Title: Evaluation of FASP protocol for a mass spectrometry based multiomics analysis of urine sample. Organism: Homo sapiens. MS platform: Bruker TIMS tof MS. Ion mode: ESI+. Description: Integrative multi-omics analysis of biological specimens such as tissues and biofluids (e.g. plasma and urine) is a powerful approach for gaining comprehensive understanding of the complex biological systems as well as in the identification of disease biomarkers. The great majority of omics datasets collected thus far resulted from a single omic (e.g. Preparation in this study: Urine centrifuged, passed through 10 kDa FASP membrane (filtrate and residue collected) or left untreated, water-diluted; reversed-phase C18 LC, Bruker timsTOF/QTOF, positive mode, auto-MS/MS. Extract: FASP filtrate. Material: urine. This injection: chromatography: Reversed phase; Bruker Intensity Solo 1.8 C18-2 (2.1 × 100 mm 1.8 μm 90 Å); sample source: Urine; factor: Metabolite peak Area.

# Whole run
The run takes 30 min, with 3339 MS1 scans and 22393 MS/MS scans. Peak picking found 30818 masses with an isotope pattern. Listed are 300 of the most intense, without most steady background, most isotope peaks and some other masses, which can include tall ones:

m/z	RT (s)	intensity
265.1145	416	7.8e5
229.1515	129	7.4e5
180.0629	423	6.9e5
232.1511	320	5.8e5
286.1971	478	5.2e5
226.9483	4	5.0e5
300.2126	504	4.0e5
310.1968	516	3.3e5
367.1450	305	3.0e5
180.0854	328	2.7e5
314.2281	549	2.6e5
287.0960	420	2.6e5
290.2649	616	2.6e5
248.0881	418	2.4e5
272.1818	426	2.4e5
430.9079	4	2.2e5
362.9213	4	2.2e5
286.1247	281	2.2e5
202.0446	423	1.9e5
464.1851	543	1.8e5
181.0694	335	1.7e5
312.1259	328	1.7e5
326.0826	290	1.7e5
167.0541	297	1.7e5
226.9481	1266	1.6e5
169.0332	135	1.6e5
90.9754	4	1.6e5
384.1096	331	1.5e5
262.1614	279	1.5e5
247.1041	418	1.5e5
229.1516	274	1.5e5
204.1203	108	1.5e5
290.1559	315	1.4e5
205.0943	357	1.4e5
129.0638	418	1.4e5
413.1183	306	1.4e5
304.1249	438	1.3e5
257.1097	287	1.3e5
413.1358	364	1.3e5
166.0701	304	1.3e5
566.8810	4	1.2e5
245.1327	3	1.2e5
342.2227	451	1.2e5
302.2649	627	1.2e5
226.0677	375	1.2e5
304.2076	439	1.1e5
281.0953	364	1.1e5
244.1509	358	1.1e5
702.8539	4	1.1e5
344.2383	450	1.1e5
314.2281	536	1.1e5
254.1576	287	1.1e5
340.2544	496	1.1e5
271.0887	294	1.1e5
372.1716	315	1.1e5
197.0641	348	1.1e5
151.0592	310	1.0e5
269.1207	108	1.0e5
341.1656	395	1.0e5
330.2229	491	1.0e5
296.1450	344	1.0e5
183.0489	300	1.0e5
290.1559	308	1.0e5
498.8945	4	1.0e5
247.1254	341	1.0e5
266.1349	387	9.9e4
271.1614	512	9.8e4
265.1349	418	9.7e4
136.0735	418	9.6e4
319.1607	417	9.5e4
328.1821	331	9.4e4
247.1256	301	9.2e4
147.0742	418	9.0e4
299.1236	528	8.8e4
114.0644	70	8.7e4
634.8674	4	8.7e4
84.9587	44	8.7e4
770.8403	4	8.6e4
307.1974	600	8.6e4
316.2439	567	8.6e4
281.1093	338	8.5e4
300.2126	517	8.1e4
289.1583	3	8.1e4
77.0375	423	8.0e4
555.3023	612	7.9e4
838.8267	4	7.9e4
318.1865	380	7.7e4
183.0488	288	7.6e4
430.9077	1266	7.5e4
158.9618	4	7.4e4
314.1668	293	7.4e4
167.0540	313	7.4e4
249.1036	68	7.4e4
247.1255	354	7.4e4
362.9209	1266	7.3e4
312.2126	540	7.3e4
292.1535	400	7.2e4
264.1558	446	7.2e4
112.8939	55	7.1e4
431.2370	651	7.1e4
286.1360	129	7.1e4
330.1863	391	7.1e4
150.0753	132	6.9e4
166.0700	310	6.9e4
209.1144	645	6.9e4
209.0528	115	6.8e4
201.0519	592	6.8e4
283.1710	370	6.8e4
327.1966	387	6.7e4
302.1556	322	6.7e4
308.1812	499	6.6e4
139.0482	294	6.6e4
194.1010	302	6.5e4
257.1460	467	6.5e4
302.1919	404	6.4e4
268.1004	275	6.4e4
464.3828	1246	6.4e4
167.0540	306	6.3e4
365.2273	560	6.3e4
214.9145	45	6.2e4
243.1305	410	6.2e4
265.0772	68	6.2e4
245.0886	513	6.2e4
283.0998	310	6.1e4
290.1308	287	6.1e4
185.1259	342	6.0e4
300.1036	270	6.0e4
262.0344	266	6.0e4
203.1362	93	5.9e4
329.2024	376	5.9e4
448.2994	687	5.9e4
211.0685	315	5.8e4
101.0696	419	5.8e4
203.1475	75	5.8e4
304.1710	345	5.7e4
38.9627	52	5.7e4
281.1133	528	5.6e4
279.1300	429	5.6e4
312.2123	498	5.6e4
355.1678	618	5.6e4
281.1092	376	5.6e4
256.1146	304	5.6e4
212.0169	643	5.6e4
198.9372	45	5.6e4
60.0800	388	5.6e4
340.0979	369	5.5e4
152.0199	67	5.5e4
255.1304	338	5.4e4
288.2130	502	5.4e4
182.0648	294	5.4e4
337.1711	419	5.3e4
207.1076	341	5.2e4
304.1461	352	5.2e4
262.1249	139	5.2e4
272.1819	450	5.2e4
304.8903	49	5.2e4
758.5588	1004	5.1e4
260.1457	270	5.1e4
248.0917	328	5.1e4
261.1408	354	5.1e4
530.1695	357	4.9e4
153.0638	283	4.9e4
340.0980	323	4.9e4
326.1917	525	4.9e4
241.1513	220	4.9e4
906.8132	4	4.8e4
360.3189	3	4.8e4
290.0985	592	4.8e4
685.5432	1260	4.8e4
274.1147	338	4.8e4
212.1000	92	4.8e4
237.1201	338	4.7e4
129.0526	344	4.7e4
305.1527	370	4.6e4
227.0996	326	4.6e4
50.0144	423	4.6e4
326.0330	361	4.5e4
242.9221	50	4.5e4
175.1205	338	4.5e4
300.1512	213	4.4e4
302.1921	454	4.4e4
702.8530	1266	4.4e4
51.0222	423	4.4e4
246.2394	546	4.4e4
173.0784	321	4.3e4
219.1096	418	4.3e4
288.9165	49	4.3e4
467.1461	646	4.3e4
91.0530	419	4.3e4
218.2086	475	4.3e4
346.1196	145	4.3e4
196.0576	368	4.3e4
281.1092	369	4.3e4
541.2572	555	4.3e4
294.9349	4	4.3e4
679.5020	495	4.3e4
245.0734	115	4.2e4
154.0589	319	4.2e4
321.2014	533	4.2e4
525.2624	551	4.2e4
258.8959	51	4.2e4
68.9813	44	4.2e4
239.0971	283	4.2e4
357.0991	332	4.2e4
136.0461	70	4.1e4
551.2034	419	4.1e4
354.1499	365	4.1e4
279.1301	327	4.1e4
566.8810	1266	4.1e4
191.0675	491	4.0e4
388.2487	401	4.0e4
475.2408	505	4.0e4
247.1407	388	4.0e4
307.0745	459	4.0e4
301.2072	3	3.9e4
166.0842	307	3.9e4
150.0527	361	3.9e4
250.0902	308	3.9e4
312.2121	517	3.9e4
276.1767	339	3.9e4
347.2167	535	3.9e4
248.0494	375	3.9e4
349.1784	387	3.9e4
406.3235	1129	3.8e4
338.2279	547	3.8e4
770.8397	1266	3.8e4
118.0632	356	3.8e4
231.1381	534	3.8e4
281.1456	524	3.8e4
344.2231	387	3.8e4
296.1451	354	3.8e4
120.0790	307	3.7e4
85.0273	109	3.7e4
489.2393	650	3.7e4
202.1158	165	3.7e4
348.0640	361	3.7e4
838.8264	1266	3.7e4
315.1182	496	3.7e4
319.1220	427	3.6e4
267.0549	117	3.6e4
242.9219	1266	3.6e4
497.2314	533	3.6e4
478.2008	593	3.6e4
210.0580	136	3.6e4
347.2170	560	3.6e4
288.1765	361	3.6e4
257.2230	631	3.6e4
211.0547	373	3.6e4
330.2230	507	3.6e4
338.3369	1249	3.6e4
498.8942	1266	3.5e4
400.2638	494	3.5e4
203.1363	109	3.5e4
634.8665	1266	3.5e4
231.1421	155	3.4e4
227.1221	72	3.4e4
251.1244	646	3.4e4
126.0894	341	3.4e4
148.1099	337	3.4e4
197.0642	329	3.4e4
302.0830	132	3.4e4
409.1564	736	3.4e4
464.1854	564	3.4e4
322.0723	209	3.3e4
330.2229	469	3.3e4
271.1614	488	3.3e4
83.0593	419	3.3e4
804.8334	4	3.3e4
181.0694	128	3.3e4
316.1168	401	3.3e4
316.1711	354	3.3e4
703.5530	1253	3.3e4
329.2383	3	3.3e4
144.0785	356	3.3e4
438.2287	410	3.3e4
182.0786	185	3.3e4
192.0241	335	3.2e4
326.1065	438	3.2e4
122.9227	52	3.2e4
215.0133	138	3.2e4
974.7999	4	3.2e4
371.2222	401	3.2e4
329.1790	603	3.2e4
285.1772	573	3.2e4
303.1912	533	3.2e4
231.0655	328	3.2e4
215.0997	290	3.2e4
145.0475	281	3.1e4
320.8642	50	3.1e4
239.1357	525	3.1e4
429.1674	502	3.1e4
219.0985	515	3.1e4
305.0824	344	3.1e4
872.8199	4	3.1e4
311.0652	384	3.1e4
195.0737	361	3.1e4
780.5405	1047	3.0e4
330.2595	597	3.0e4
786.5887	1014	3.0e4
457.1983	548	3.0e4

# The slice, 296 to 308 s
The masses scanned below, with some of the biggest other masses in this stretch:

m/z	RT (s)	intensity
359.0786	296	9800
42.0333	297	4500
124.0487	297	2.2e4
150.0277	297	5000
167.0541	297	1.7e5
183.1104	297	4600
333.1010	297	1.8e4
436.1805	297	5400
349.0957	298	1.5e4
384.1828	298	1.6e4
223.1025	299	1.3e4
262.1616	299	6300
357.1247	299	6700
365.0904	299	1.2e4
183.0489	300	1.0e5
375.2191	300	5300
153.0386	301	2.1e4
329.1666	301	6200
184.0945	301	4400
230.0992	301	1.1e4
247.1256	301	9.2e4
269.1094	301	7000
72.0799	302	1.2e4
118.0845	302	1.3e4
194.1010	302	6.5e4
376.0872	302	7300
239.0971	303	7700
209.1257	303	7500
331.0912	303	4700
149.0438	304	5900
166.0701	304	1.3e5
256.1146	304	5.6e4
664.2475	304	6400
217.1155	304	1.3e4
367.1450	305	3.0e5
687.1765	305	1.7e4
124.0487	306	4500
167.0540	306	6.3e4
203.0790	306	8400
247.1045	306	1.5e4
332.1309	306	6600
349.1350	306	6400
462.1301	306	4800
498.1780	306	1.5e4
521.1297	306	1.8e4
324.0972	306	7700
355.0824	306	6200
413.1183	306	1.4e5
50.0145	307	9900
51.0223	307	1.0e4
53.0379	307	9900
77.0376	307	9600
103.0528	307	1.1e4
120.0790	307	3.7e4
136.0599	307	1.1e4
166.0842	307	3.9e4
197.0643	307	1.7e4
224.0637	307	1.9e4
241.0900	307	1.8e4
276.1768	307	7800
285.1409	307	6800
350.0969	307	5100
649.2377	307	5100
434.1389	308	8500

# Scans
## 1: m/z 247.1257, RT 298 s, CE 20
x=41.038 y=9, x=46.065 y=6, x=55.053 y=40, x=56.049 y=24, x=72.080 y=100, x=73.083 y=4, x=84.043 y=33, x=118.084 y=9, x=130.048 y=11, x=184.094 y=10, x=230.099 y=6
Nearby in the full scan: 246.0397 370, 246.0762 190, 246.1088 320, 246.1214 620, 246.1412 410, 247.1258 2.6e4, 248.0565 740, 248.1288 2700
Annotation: Ion formula C10H19N2O5+; adduct and structure open. (p = 1.00). Class: Carboxylic acids and derivatives.
Peak formulas, by exact mass:
41.038: C3H5+
46.065: C2H8N+
55.053: C4H7+
56.049: C3H6N+
72.080: C4H10N+
84.043: C4H6NO+
118.084: C5H12NO2+
130.048: C5H8NO3+
184.094: C9H14NO3+
230.099: C10H16NO5+

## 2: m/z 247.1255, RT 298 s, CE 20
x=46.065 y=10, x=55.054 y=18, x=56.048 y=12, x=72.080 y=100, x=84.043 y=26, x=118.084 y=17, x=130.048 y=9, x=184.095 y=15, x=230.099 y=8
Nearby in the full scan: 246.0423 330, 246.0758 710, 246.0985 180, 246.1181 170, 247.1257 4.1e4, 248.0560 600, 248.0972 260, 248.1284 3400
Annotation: Ion formula C10H19N2O5+; adduct and structure open. (p = 1.00). Class: Carboxylic acids and derivatives.
Peak formulas, by exact mass:
46.065: C2H8N+
55.054: C4H7+
56.048: C3H6N+
72.080: C4H10N+
84.043: C4H6NO+
118.084: C5H12NO2+
130.048: C5H8NO3+
184.095: C9H14NO3+
230.099: C10H16NO5+

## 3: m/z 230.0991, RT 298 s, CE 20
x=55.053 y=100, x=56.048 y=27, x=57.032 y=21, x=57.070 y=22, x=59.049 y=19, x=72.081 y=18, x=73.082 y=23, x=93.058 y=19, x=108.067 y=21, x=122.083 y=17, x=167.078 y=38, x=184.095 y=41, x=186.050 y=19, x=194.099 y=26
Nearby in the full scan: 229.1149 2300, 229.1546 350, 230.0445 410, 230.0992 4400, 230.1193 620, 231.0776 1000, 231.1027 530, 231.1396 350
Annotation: Comes out with scan 1, and the two masses fit one molecule, C10H18N2O5, as [M+H]+ there and [M+H-NH3]+ here. That would make the ion C10H16NO5+.
Peak formulas, by exact mass:
55.053: C4H7+
56.048: C3H6N+
57.032: C3H5O+
57.070: C4H9+
59.049: C3H7O+
72.081: C4H10N+
184.095: C9H14NO3+

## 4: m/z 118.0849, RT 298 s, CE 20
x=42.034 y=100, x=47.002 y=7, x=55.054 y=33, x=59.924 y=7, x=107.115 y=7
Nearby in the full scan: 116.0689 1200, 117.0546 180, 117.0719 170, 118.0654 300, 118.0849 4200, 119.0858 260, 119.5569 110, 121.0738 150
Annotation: Appears at about the same time as scan 2, which has this ion among its fragments, so it may be a piece broken off in the ion source. From this scan alone: Ion formula C5H12NO2+; adduct and structure open. Possibly formed in the source. (p = 0.95).
Peak formulas, by exact mass:
42.034: C2H4N+
55.054: C4H7+

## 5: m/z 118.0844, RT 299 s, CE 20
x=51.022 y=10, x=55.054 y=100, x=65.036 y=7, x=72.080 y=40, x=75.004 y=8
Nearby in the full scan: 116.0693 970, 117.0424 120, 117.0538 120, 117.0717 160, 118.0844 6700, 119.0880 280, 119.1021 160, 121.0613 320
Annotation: Elutes with scan 2, whose fragments include this mass, so it may be a piece formed before the scan. Going by this scan only: Ion formula C5H12NO2+; adduct and structure open. Possibly formed in the source. (p = 0.92).
Peak formulas, by exact mass:
51.022: C4H3+
55.054: C4H7+
72.080: C4H10N+

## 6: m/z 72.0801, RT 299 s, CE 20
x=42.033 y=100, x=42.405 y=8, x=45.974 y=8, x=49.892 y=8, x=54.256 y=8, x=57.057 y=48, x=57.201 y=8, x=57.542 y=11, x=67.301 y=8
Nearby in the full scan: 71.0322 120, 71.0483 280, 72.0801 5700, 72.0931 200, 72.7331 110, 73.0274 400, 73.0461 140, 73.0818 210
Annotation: Elutes with scan 1, which has this ion among its fragments, so it may be a piece broken off in the ion source. Going by this scan only: Ion formula C4H10N+; adduct and structure open. (p = 0.94).
Peak formulas, by exact mass:
42.033: C2H4N+

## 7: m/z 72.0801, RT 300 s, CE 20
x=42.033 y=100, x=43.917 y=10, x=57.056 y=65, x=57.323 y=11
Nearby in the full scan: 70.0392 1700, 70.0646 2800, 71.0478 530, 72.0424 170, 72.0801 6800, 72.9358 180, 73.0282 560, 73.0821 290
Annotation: Elutes with scan 1, which has this ion among its fragments, so it may be a piece broken off in the ion source. From this scan alone: Tentative composition C4H10N+. (p = 0.72).
Possible structures for C4H10N [M]+ (probability):
ethyl-methyl-methylideneazanium, C=[N+](C)CC (0.10)
not listed (0.90)
Peak formulas, by exact mass:
42.033: C2H4N+

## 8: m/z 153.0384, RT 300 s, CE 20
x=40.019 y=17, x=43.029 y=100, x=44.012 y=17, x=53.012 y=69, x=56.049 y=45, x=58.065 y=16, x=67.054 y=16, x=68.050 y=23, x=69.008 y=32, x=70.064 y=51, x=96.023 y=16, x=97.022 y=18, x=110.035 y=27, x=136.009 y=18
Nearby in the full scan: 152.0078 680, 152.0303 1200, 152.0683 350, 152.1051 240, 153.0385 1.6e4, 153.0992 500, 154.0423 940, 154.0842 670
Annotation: Ion C5H5N4O2+, likely [M+H]+ of C5H4N4O2; structure open. This scan alone may not settle the call. (p = 0.76).
Possible structures for C5H4N4O2 [M+H]+ (probability):
Oxypurinol, O=c1nc2[nH][nH]cc-2c(=O)[nH]1 (0.35)
2-amino-4-hydroxy-6-oxo-1H-pyrimidine-5-carbonitrile, N#Cc1c(O)nc(N)[nH]c1=O (0.05)
not listed (0.60)
Peak formulas, by exact mass:
40.019: C2H2N+
44.012: CH2NO+
53.012: C2HN2+
69.008: C2HN2O+
110.035: C4H4N3O+

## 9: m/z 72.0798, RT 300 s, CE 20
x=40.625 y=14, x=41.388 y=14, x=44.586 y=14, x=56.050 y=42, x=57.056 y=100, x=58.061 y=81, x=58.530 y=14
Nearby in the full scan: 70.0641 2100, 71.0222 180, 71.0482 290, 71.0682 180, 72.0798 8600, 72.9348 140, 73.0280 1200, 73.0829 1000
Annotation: Comes out with scan 1, which has this ion among its fragments, so it may be a piece formed before the scan. Going by this scan only: Tentative composition C4H10N+. Possibly formed in the source. (p = 0.55).
Peak formulas, by exact mass:
56.050: C3H6N+

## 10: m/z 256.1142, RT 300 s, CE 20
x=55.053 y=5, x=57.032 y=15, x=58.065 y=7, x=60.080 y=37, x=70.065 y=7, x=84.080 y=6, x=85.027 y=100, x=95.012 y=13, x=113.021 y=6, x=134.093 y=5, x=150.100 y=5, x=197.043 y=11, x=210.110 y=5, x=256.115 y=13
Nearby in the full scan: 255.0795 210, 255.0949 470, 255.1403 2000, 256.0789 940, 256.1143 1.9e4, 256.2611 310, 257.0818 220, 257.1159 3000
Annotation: Ion C12H18NO5+, likely [M+H]+ of C12H17NO5; structure open. (p = 0.71).
Possible structures for C12H17NO5 [M+H]+ (probability):
2-furoylcarnitine, C[N+](C)(C)CC(CC(=O)[O-])OC(=O)c1ccco1 (0.52)
not listed (0.48)
Peak formulas, by exact mass:
55.053: C4H7+
57.032: C3H5O+
58.065: C3H8N+
60.080: C3H10N+
70.065: C4H8N+
84.080: C5H10N+
85.027: C4H5O2+
95.012: C5H3O2+
113.021: C5H5O3+
197.043: C9H9O5+
210.110: C11H16NO3+
256.115: C12H18NO5+ (precursor)

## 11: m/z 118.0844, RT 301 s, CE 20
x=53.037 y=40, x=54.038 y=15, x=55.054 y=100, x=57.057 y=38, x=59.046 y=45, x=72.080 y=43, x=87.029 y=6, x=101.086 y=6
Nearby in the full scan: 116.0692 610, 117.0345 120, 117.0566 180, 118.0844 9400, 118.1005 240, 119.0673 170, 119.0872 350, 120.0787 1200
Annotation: Comes out with scan 2, which has this ion among its fragments, so it may be a piece broken off in the ion source. Going by this scan only: Ion formula C5H12NO2+; adduct and structure open. (p = 1.00). Class: Carboxylic acids and derivatives. Possibly formed in the source.
Peak formulas, by exact mass:
53.037: C4H5+
55.054: C4H7+
72.080: C4H10N+

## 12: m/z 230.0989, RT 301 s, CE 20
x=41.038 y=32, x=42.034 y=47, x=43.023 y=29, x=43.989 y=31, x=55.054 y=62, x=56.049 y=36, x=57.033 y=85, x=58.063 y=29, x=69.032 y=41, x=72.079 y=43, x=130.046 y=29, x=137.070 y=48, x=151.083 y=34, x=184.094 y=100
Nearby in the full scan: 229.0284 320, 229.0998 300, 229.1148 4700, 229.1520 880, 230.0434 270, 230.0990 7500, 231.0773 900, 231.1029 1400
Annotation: Comes out with scan 1, and together they fit one molecule, C10H18N2O5, as [M+H]+ there and [M+H-NH3]+ here. That would make the ion C10H16NO5+.
Peak formulas, by exact mass:
41.038: C3H5+
42.034: C2H4N+
55.054: C4H7+
56.049: C3H6N+
57.033: C3H5O+
58.063: C3H8N+
69.032: C4H5O+
72.079: C4H10N+
184.094: C9H14NO3+

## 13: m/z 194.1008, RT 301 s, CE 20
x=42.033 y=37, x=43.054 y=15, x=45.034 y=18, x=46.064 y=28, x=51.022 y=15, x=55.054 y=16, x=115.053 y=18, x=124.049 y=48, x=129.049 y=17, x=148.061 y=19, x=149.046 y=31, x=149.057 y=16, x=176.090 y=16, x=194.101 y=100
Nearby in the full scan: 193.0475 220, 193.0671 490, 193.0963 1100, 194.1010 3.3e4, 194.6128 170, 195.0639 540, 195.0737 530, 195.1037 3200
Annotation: Tentative composition C8H12N5O+. This scan alone may not settle the call. (p = 0.72).
Possible structures for C8H11N5O [M+H]+ (probability):
CN(C)c1nc(O)c2c(ncn2C)n1 (0.29)
2-(dimethylamino)-9-methyl-1H-purin-6-one, CN(C)c1nc2c(ncn2C)c(=O)[nH]1 (0.05)
not listed (0.66)
Peak formulas, by exact mass:
42.033: C2H4N+
43.054: C3H7+
45.034: C2H5O+
46.064: C2H8N+
51.022: C4H3+
55.054: C4H7+
124.049: C5H6N3O+
148.061: C6H6N5+
149.046: C6H5N4O+
194.101: C8H12N5O+ (precursor)

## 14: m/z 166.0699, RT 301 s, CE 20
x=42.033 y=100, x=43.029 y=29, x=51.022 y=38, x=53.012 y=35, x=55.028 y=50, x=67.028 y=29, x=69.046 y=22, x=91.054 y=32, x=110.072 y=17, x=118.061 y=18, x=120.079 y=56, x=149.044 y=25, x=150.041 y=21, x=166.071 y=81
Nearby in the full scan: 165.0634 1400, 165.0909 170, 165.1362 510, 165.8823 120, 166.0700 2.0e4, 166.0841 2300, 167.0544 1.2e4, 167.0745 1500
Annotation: Ion C6H8N5O+, likely [M+H]+ of C6H7N5O; structure open. This scan alone may not settle the call. (p = 0.73).
Possible structures for C6H7N5O [M+H]+ (probability):
7-MeG, Cn1cnc2nc(N)nc(O)c21 (0.09)
1-Methylguanine, Cn1c(N)nc2nc[nH]c2c1=O (0.06)
3-Methyl-guanine, Cn1c(N)nc(=O)c2[nH]cnc21 (0.05)
not listed (0.80)
Peak formulas, by exact mass:
42.033: C2H4N+
53.012: C2HN2+
55.028: C2H3N2+
67.028: C3H3N2+
69.046: C3H5N2+
110.072: C5H8N3+
149.044: C6H5N4O+
150.041: C5H4N5O+
166.071: C6H8N5O+ (precursor)

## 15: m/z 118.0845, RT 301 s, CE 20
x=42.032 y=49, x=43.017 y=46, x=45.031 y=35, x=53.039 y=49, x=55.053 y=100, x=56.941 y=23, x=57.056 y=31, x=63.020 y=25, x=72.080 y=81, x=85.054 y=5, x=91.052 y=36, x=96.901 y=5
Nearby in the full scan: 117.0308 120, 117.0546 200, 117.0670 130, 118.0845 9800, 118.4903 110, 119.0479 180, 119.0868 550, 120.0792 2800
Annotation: Comes out with scan 2, which has this ion among its fragments, so it may be a piece broken off in the ion source. Going by this scan only: Tentative composition C5H12NO2+. Possibly formed in the source. (p = 0.79).
Peak formulas, by exact mass:
42.032: C2H4N+
43.017: C2H3O+
53.039: C4H5+
55.053: C4H7+
72.080: C4H10N+

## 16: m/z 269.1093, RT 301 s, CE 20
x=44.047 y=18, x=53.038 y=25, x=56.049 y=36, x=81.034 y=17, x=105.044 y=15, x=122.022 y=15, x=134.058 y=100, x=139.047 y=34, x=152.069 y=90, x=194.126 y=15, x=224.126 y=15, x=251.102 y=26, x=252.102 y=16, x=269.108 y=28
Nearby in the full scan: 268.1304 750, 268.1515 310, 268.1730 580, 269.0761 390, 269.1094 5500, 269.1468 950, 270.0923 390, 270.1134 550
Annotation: Comes out with scan 1, and the two masses fit one molecule, C10H18N2O5, as [M+H]+ there and [M+Na]+ here. Tentatively gamma-glutamylvaline, CC(C)C(NC(=O)CCC(N)C(=O)O)C(=O)O (C10H18N2O5, [M+Na]+). (p = 0.65). Class: Carboxylic acids and derivatives. This ion alone may not settle the call.
Peak formulas, by exact mass:
53.038: C4H5+
56.049: C3H6N+
81.034: C5H5O+
105.044: C6H5N2+
139.047: C4H8N2NaO2+
269.108: C10H18N2NaO5+ (precursor)

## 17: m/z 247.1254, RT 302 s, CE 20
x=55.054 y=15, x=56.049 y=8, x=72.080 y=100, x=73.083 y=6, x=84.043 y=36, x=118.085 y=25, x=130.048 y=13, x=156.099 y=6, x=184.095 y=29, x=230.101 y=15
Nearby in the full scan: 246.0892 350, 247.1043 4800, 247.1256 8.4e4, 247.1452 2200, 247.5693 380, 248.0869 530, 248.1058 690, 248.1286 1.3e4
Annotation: Comes out with scan 16, and together they fit one molecule, C10H18N2O5, as [M+Na]+ there and [M+H]+ here. That would make the ion C10H19N2O5+.
Peak formulas, by exact mass:
55.054: C4H7+
56.049: C3H6N+
72.080: C4H10N+
84.043: C4H6NO+
118.085: C5H12NO2+
130.048: C5H8NO3+
184.095: C9H14NO3+
230.101: C10H16NO5+

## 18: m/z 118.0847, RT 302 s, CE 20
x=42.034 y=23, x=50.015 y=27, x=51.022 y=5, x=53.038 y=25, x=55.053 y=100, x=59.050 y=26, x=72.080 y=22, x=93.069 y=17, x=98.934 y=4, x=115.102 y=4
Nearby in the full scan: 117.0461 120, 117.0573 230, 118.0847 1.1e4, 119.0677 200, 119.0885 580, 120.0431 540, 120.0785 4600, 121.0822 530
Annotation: Comes out with scan 2, whose fragments include this mass, so it may be a piece formed before the scan. Going by this scan only: Ion formula C5H12NO2+; adduct and structure open. Possibly formed in the source. (p = 0.92).
Peak formulas, by exact mass:
42.034: C2H4N+
51.022: C4H3+
53.038: C4H5+
55.053: C4H7+
59.050: C3H7O+
72.080: C4H10N+

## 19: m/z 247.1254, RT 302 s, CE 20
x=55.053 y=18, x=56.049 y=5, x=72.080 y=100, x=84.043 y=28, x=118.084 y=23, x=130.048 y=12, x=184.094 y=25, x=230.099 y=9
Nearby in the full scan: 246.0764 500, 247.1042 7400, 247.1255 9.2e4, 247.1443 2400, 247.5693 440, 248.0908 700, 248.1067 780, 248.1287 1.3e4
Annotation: Appears at about the same time as scan 16, and together they fit one molecule, C10H18N2O5, as [M+Na]+ there and [M+H]+ here. The ion is then C10H19N2O5+.
Peak formulas, by exact mass:
55.053: C4H7+
56.049: C3H6N+
72.080: C4H10N+
84.043: C4H6NO+
118.084: C5H12NO2+
130.048: C5H8NO3+
184.094: C9H14NO3+
230.099: C10H16NO5+

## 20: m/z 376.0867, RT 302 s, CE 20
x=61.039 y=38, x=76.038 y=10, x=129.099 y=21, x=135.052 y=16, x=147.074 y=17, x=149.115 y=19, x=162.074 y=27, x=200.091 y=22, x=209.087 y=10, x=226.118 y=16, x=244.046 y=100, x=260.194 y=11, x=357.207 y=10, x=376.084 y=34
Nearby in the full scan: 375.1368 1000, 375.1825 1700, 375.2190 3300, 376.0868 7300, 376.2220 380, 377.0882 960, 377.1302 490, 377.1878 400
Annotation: Mass differences fit C5H8O4 to 244.046. By mass alone: 149.115 C7H17O3+, 76.038 C2H6NO2+.

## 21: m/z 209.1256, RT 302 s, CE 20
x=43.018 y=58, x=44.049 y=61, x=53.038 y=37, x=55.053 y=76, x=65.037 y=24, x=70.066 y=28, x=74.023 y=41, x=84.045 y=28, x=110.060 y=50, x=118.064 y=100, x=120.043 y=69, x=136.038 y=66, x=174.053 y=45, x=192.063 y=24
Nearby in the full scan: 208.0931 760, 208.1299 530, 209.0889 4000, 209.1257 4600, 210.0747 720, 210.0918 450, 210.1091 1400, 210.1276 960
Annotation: Tentative composition C11H17N2O2+. This scan alone may not settle the call. (p = 0.75).
Peak formulas, by exact mass:
43.018: C2H3O+
44.049: C2H6N+
53.038: C4H5+
55.053: C4H7+
65.037: C5H5+
70.066: C4H8N+
74.023: C2H4NO2+
84.045: C4H6NO+
110.060: C6H8NO+
118.064: C8H8N+
120.043: C7H6NO+
136.038: C7H6NO2+

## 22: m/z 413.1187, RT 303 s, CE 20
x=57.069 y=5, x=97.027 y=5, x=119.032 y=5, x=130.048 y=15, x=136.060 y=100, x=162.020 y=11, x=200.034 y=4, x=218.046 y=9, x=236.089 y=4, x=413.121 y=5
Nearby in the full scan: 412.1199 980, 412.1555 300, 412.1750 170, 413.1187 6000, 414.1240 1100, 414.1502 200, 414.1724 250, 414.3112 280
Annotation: Ion C15H21N6O6S+, likely [M+H]+ of C15H20N6O6S; structure open. (p = 0.92). Class: 5'-deoxyribonucleosides.
Possible structures for C15H20N6O6S [M+H]+ (probability):
CC(=O)NC(CSCC1OC(n2cnc3c(N)ncnc32)C(O)C1O)C(=O)O (in silico) (0.22)
not listed (0.78)
Peak formulas, by exact mass:
57.069: C4H9+
130.048: C5H8NO3+
413.121: C15H21N6O6S+ (precursor)

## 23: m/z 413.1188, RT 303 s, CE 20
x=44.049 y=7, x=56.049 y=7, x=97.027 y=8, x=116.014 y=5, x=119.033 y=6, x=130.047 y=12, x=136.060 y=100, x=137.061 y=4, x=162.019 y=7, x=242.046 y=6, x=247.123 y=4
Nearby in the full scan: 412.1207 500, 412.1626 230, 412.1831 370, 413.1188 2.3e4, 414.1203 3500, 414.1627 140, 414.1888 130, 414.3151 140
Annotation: Ion C15H21N6O6S+, likely [M+H]+ of C15H20N6O6S; structure open. (p = 0.94). Class: 5'-deoxyribonucleosides.
Possible structures for C15H20N6O6S [M+H]+ (probability):
CC(=O)NC(CSCC1OC(n2cnc3c(N)ncnc32)C(O)C1O)C(=O)O (in silico) (0.22)
not listed (0.78)
Peak formulas, by exact mass:
44.049: C2H6N+
56.049: C3H6N+
119.033: C4H7O4+

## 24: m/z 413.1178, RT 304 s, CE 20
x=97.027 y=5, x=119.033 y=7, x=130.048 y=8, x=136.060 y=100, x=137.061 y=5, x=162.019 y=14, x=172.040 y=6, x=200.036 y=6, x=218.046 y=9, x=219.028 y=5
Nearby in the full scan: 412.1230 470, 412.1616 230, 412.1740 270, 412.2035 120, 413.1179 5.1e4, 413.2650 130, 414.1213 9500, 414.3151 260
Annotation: Ion C15H21N6O6S+, likely [M+H]+ of C15H20N6O6S; structure open. (p = 0.95). Class: 5'-deoxyribonucleosides.
Possible structures for C15H20N6O6S [M+H]+ (probability):
CC(=O)NC(CSCC1OC(n2cnc3c(N)ncnc32)C(O)C1O)C(=O)O (in silico) (0.22)
not listed (0.78)
Peak formulas, by exact mass:
130.048: C5H8NO3+
200.036: C8H10NO3S+

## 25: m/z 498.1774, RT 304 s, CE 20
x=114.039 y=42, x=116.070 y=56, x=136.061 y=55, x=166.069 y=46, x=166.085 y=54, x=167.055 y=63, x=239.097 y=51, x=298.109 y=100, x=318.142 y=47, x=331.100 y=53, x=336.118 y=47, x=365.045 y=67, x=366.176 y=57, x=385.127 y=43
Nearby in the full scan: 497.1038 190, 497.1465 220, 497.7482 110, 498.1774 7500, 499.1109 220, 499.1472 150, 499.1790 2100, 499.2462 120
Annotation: By mass alone: 116.070 C5H10NO2+.

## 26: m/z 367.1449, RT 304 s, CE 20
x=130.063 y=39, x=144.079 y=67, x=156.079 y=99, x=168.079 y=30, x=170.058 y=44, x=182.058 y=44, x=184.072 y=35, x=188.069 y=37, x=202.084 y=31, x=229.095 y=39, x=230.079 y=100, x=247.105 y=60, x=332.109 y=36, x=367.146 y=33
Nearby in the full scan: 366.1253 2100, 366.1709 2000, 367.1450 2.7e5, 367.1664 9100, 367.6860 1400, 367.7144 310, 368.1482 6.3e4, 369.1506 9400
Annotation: Ranked ion formulas (unconfirmed): C17H23N2O7+, score 0.34. Mass differences fit H2O + NH3 to 332.109.

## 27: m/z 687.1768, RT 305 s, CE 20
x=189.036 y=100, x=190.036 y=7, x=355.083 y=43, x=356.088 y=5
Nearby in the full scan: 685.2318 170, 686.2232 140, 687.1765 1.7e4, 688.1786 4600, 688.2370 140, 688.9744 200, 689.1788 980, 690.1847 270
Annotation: Ranked ion formulas (unconfirmed): C23H35N4O20+, score 0.10.

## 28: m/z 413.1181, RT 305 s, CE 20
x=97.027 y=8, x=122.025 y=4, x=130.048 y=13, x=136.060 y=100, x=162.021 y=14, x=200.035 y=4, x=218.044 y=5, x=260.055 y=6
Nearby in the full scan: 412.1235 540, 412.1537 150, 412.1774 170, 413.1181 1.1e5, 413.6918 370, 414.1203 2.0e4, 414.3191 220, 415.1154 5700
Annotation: Ion C15H21N6O6S+, likely [M+H]+ of C15H20N6O6S; structure open. (p = 0.97). Class: 5'-deoxyribonucleosides.
Possible structures for C15H20N6O6S [M+H]+ (probability):
CC(=O)NC(CSCC1OC(n2cnc3c(N)ncnc32)C(O)C1O)C(=O)O (in silico) (0.22)
not listed (0.78)
Peak formulas, by exact mass:
122.025: C3H8NO2S+
162.021: C5H8NO3S+

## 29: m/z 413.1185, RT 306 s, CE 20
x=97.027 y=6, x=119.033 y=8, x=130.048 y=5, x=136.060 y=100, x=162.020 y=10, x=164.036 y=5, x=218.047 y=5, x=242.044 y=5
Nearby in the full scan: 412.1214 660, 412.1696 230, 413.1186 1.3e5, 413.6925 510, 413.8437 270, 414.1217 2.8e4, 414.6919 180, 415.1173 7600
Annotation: Ion C15H21N6O6S+, likely [M+H]+ of C15H20N6O6S; structure open. (p = 0.97). Class: 5'-deoxyribonucleosides.
Possible structures for C15H20N6O6S [M+H]+ (probability):
CC(=O)NC(CSCC1OC(n2cnc3c(N)ncnc32)C(O)C1O)C(=O)O (in silico) (0.22)
not listed (0.78)
Peak formulas, by exact mass:
97.027: C5H5O2+
130.048: C5H8NO3+
164.036: C5H10NO3S+

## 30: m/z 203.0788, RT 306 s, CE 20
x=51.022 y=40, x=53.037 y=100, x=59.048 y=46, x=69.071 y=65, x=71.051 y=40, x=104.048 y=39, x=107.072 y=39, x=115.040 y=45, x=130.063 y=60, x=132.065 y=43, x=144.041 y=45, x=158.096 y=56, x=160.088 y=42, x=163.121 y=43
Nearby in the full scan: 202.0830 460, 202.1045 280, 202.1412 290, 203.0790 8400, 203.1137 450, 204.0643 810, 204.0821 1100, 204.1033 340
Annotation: Tentative composition C9H12N2NaO2+. This ion alone may not settle the call. (p = 0.70).
Peak formulas, by exact mass:
51.022: C4H3+
59.048: C3H7O+
69.071: C5H9+
71.051: C4H7O+
144.041: C7H7NNaO+

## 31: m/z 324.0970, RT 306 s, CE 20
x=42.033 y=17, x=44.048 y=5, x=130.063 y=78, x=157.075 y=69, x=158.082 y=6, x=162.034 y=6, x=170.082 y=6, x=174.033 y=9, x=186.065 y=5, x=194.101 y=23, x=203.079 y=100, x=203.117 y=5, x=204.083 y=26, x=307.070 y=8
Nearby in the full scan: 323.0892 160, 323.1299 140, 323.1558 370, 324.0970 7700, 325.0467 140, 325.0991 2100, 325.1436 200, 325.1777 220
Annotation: Ranked ion formulas (unconfirmed): C14H18N3O4S+, score 0.32. By mass alone: 44.048 C2H6N+, 42.033 C2H4N+.

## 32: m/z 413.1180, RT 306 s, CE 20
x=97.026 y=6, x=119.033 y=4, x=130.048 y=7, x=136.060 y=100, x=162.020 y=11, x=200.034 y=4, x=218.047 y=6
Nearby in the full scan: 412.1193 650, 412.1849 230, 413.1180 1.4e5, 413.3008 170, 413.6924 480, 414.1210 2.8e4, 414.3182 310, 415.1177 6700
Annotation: Ion C15H21N6O6S+, likely [M+H]+ of C15H20N6O6S; structure open. (p = 0.97). Class: 5'-deoxyribonucleosides.
Possible structures for C15H20N6O6S [M+H]+ (probability):
CC(=O)NC(CSCC1OC(n2cnc3c(N)ncnc32)C(O)C1O)C(=O)O (in silico) (0.22)
not listed (0.78)

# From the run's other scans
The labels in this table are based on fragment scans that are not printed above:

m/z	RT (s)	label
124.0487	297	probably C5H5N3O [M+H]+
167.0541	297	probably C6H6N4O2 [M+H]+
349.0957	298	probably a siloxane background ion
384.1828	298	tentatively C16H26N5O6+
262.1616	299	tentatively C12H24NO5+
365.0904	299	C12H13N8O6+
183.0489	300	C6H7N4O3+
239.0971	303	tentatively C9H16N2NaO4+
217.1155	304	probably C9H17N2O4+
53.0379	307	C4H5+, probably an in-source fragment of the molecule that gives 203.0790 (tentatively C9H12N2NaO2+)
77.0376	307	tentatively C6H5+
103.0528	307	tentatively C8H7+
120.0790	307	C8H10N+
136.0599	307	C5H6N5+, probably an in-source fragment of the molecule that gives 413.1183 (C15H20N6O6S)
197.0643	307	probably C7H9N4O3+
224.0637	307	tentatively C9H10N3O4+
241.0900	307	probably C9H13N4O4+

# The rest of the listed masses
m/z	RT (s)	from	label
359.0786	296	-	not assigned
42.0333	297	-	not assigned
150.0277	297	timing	probably [M+H-NH3]+ of the molecule that gives 167.0541 (C6H6N4O2)
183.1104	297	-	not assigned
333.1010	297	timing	probably [2M+H]+ of the molecule that gives 167.0541 (C6H6N4O2)
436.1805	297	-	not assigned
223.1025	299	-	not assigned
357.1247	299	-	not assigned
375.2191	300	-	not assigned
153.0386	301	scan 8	probably C5H4N4O2 [M+H]+
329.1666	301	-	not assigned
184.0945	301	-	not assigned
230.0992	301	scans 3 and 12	probably C10H16NO5+
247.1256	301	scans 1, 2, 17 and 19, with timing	probably [M+H]+ of the molecule that gives 269.1094 (tentatively gamma-glutamylvaline)
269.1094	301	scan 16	tentatively gamma-glutamylvaline, C10H18N2O5 [M+Na]+
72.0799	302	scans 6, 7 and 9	C4H10N+
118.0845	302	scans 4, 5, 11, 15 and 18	C5H12NO2+
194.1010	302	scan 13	tentatively C8H12N5O+
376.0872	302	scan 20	not assigned
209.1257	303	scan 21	tentatively C11H17N2O2+
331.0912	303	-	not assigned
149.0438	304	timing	probably [M+H-NH3]+ of the molecule that gives 166.0701 (C6H7N5O)
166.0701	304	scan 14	probably C6H7N5O [M+H]+
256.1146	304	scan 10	probably C12H17NO5 [M+H]+
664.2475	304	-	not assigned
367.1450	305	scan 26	not assigned
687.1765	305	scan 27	not assigned
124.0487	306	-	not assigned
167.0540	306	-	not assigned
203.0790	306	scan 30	tentatively C9H12N2NaO2+
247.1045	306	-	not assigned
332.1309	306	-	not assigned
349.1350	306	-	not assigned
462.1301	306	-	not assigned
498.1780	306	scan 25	not assigned
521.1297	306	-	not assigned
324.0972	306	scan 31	not assigned
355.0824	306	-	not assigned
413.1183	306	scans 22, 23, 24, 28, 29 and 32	probably C15H20N6O6S [M+H]+
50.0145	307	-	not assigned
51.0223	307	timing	probably an in-source fragment of the molecule that gives 203.0790 (tentatively C9H12N2NaO2+)
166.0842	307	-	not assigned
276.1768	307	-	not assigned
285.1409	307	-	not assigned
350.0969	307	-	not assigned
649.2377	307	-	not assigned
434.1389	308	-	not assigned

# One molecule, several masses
- At 297 s, 3 masses probably come from one molecule, C6H6N4O2: 167.0541 [M+H]+, 333.1010 [2M+H]+ and 150.0277 [M+H-NH3]+.
- At 301 s, 2 masses probably come from one molecule, tentatively gamma-glutamylvaline (C10H18N2O5): 269.1094 [M+Na]+ and 247.1256 [M+H]+.
- At 304 s, 2 masses probably come from one molecule, C6H7N5O: 166.0701 [M+H]+ and 149.0438 [M+H-NH3]+.
- At 306 s, 2 masses probably come from one molecule, C15H20N6O6S: 413.1183 [M+H]+ and 136.0599 fragment.